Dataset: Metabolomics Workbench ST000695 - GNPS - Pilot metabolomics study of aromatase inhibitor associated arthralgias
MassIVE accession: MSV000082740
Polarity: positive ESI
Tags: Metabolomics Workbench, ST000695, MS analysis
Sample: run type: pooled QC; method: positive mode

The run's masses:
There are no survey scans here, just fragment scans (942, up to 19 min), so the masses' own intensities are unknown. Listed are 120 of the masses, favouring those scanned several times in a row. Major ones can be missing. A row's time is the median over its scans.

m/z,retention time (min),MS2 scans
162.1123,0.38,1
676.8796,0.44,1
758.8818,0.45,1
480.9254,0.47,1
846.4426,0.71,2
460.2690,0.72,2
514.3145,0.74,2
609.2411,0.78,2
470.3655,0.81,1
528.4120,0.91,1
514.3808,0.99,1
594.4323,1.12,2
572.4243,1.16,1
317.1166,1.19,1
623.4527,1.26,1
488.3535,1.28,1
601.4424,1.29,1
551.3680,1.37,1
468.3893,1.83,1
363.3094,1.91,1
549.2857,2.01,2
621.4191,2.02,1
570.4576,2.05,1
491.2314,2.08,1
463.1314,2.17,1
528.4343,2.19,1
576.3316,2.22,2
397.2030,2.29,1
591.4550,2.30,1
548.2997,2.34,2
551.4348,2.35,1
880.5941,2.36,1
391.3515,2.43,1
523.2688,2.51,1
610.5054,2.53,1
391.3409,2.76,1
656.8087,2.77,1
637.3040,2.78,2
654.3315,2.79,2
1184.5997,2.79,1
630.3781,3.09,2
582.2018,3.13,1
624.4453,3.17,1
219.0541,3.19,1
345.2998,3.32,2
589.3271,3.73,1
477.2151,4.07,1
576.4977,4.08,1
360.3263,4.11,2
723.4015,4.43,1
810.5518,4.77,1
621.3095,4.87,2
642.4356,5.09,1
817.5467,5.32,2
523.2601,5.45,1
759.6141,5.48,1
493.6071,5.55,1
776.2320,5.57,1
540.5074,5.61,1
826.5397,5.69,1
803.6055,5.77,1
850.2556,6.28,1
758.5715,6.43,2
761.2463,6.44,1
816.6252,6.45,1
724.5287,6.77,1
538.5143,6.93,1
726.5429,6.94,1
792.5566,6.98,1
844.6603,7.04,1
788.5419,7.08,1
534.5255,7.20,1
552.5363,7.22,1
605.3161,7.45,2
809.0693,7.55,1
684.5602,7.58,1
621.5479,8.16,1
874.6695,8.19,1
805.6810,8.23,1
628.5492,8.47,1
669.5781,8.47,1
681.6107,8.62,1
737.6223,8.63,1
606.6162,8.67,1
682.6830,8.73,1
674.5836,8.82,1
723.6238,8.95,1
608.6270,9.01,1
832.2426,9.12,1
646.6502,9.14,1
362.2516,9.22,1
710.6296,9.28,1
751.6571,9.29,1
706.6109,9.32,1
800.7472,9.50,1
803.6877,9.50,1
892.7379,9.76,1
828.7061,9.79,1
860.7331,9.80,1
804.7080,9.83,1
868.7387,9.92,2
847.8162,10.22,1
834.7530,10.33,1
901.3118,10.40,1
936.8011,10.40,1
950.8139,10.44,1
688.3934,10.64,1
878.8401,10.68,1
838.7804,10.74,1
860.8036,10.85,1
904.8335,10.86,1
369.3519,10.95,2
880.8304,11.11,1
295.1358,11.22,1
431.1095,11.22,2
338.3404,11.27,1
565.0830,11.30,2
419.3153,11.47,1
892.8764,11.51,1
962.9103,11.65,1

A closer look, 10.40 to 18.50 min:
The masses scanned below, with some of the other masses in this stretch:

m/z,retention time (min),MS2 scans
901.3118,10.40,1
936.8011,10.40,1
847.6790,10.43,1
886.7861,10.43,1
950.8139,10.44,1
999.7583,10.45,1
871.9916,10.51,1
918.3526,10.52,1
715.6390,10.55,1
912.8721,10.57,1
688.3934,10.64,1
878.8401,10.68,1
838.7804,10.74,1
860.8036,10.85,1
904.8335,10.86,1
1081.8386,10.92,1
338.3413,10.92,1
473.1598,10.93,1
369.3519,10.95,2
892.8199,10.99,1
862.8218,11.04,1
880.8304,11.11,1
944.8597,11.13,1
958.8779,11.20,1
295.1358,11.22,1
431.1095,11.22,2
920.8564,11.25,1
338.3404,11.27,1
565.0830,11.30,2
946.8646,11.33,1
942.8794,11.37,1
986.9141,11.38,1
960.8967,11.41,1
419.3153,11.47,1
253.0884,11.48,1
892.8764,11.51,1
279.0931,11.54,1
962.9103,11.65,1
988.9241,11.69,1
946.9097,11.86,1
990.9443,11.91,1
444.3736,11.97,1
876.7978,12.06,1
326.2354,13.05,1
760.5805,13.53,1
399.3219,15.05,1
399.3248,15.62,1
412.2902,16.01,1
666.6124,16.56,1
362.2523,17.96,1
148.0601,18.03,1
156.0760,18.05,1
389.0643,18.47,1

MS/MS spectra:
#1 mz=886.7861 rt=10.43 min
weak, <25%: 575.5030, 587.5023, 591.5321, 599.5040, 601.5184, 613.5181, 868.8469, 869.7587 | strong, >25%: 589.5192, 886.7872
Lipid: TG 53:4 (C56H100O6, [M+NH4]+).
Assigned peaks:
  886.7872: C56H104NO6+ precursor
  869.7587: C56H101O6+ loss of NH3
  613.5181: C40H69O4+
  601.5184: C39H69O4+
  599.5040: C39H67O4+
  591.5321: C38H71O4+
  589.5192: C38H69O4+
  587.5023: C38H67O4+
  575.5030: C37H67O4+

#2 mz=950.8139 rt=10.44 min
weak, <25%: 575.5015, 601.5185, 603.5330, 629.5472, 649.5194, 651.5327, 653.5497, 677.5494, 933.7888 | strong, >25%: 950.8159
Level 3: TG 58:7 | C61H104O6 | [M+NH4]+.
Assigned peaks:
  950.8159: C61H108NO6+ precursor
  933.7888: C61H105O6+ loss of NH3
  677.5494: C45H73O4+
  653.5497: C43H73O4+
  651.5327: C43H71O4+
  649.5194: C43H69O4+
  629.5472: C41H73O4+
  603.5330: C39H71O4+
  601.5185: C39H69O4+
  575.5015: C37H67O4+

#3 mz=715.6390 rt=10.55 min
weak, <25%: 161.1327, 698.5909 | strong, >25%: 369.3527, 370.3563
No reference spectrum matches. Ranked ion formulas (unconfirmed): C45H83N2O4+, score 0.12.

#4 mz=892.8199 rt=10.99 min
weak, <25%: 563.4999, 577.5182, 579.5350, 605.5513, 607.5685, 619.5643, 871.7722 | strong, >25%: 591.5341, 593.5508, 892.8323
Ion formula probably C56H108NO6+.

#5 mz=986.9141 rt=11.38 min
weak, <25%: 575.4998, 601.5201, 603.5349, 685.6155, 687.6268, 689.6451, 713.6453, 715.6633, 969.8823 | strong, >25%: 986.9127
Level 3: TG 60:3 | C63H116O6 | [M+NH4]+. Sum composition; the individual chains are not resolved.
Assigned peaks:
  986.9127: C63H120NO6+ precursor
  969.8823: C63H117O6+ loss of NH3
  715.6633: C47H87O4+
  713.6453: C47H85O4+
  689.6451: C45H85O4+
  687.6268: C45H83O4+
  685.6155: C45H81O4+
  603.5349: C39H71O4+
  601.5201: C39H69O4+

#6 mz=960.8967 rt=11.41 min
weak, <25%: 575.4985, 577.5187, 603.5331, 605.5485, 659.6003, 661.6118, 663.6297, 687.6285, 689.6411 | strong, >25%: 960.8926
Lipid: TG 58:2 (C61H114O6, [M+NH4]+).
Assigned peaks:
  960.8926: C61H118NO6+ precursor
  689.6411: C45H85O4+
  687.6285: C45H83O4+
  663.6297: C43H83O4+
  661.6118: C43H81O4+
  659.6003: C43H79O4+
  605.5485: C39H73O4+
  603.5331: C39H71O4+
  577.5187: C37H69O4+

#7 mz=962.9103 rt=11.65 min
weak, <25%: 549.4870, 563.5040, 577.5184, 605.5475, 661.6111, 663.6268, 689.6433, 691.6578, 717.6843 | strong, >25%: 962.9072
Lipid: TG 58:1 (C61H116O6, [M+NH4]+).
Assigned peaks:
  962.9072: C61H120NO6+ precursor
  691.6578: C45H87O4+
  689.6433: C45H85O4+
  663.6268: C43H83O4+
  661.6111: C43H81O4+
  605.5475: C39H73O4+
  577.5184: C37H69O4+
  549.4870: C35H65O4+

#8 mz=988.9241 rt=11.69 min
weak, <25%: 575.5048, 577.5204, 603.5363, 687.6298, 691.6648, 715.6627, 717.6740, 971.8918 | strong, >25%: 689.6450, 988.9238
triacylglycerol; TG 60:2; C63H118O6; [M+NH4]+. Sum composition; the individual chains are not resolved.
Assigned peaks:
  988.9238: C63H122NO6+ precursor
  717.6740: C47H89O4+
  715.6627: C47H87O4+
  691.6648: C45H87O4+
  689.6450: C45H85O4+
  687.6298: C45H83O4+
  603.5363: C39H71O4+
  577.5204: C37H69O4+
  575.5048: C37H67O4+

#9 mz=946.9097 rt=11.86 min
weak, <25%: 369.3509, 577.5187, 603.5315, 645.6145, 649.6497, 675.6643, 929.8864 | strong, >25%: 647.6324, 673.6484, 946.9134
Ion formula probably C61H120NO5+.
Assigned peaks:
  946.9134: C61H120NO5+ precursor
  929.8864: C61H117O5+ loss of NH3
  675.6643: C45H87O3+
  673.6484: C45H85O3+
  649.6497: C43H85O3+
  647.6324: C43H83O3+
  645.6145: C43H81O3+
  577.5187: C37H69O4+
  369.3509: C27H45+

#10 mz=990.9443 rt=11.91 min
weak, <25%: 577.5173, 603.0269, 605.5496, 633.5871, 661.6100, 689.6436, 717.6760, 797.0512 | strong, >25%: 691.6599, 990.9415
[M+NH4]+ of TG 60:1, C63H120O6 (rule-based lipid annotation).
Assigned peaks:
  990.9415: C63H124NO6+ precursor
  717.6760: C47H89O4+
  691.6599: C45H87O4+
  689.6436: C45H85O4+
  661.6100: C43H81O4+
  633.5871: C41H77O4+
  605.5496: C39H73O4+
  577.5173: C37H69O4+

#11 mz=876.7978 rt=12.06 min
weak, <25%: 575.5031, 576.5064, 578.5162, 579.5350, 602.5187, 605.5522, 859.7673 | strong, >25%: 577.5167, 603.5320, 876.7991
Lipid: TG 52:2 (C55H102O6, [M+NH4]+).
Assigned peaks:
  876.7991: C55H106NO6+ precursor
  603.5320: C39H71O4+
  579.5350: C37H71O4+
  577.5167: C37H69O4+
  575.5031: C37H67O4+

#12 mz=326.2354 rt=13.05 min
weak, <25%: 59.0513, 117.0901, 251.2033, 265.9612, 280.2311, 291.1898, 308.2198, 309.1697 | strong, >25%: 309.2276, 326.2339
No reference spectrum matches. No confident formula. Mass differences fit CH2O2 to 280.2311, C2H5NO2 to 251.2033.

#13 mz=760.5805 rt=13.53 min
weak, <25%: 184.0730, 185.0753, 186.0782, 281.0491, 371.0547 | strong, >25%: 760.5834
[M+H]+ of PC 34:1, C42H82NO8P (rule-based lipid annotation).
Assigned peaks:
  760.5834: C42H83NO8P+ precursor
  184.0730: C5H15NO4P+

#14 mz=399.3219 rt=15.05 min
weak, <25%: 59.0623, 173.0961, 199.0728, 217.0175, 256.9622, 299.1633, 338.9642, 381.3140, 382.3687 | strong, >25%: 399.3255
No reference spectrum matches. No confident formula. Mass differences fit H2O to 381.3140.

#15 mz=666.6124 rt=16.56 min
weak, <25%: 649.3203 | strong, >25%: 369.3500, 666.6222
Ion formula probably C45H80NO2+. A better scan would help confirm this. (p = 0.56).
Assigned peaks:
  666.6222: C45H80NO2+ precursor
  369.3500: C27H45+

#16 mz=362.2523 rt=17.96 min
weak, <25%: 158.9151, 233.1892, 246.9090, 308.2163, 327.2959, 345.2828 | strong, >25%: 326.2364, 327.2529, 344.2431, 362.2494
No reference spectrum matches. No confident formula. Mass differences fit H2O to 344.2431.

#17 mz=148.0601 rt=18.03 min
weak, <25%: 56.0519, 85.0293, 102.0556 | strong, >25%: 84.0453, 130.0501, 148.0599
C5H9NO4, seen as [M+H]+; assigned to glutamic acid, NC(CCC(=O)O)C(=O)O. (p = 0.94).
Assigned peaks:
  148.0599: C5H10NO4+ precursor
  130.0501: C5H8NO3+ loss of H2O
  102.0556: C4H8NO2+ loss of CH2O2
  84.0453: C4H6NO+ loss of CH2O2 + H2O
Ranked candidates for C5H9NO4 [M+H]+:
  0.94 glutamic acid, NC(CCC(=O)O)C(=O)O
  0.06 something else

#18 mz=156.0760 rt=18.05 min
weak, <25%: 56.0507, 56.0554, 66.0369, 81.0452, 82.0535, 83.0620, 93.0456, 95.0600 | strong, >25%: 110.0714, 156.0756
Neutral formula C6H9N3O2 ([M+H]+); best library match histidine, SMILES NC(Cc1c[nH]cn1)C(=O)O.
Assigned peaks:
  156.0756: C6H10N3O2+ precursor
  110.0714: C5H8N3+ histidine immonium
  95.0600: C5H7N2+ loss of CH3NO2
  93.0456: C5H5N2+ loss of CH5NO2
  81.0452: C4H5N2+ (*Cc1c[nH]cn1)
  56.0507: C3H6N+

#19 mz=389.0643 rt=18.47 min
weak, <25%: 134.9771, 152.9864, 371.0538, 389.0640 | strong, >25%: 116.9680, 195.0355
The ion at 195.0355 would be the monomer if this is a proton-bound dimer. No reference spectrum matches. No confident formula. Mass differences fit H2O to 371.0538.

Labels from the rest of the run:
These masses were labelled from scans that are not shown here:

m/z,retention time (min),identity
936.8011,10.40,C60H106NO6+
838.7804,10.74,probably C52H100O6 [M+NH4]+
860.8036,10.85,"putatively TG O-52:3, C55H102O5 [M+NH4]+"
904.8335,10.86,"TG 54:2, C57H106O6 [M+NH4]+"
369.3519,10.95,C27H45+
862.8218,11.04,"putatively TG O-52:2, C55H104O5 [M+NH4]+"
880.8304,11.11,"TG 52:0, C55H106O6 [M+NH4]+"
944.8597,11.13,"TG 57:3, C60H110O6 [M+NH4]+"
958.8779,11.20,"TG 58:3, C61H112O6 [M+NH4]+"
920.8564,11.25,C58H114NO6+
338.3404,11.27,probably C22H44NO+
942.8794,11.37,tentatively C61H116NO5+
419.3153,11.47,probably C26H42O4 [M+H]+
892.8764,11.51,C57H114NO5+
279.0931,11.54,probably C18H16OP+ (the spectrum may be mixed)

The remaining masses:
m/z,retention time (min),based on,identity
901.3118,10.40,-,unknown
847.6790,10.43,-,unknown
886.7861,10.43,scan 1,"TG 53:4, C56H100O6 [M+NH4]+"
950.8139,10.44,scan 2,"TG 58:7, C61H104O6 [M+NH4]+"
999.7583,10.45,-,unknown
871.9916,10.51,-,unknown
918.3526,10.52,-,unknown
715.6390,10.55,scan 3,unknown
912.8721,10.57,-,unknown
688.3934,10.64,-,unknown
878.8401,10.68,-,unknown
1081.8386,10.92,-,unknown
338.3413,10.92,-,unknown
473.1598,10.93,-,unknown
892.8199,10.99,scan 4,perhaps an isotope peak of C56H108NO6+
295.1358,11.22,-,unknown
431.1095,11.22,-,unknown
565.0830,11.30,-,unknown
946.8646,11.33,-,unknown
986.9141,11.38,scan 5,"TG 60:3, C63H116O6 [M+NH4]+"
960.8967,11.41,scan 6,"TG 58:2, C61H114O6 [M+NH4]+"
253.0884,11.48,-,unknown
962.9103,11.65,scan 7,"TG 58:1, C61H116O6 [M+NH4]+"
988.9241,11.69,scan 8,"TG 60:2, C63H118O6 [M+NH4]+"
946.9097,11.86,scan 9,tentatively C61H120NO5+
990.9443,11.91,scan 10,"TG 60:1, C63H120O6 [M+NH4]+"
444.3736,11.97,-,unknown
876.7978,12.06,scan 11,"TG 52:2, C55H102O6 [M+NH4]+"
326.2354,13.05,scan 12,unknown
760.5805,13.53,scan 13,"PC 34:1, C42H82NO8P [M+H]+"
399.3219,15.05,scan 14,unknown
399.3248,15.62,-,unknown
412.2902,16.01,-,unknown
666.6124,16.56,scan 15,tentatively C45H80NO2+
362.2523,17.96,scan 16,unknown
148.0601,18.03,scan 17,"glutamic acid, C5H9NO4 [M+H]+"
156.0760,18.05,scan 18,"putatively histidine, C6H9N3O2 [M+H]+"
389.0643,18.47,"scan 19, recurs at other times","unknown (perhaps background, or a peak's tail)"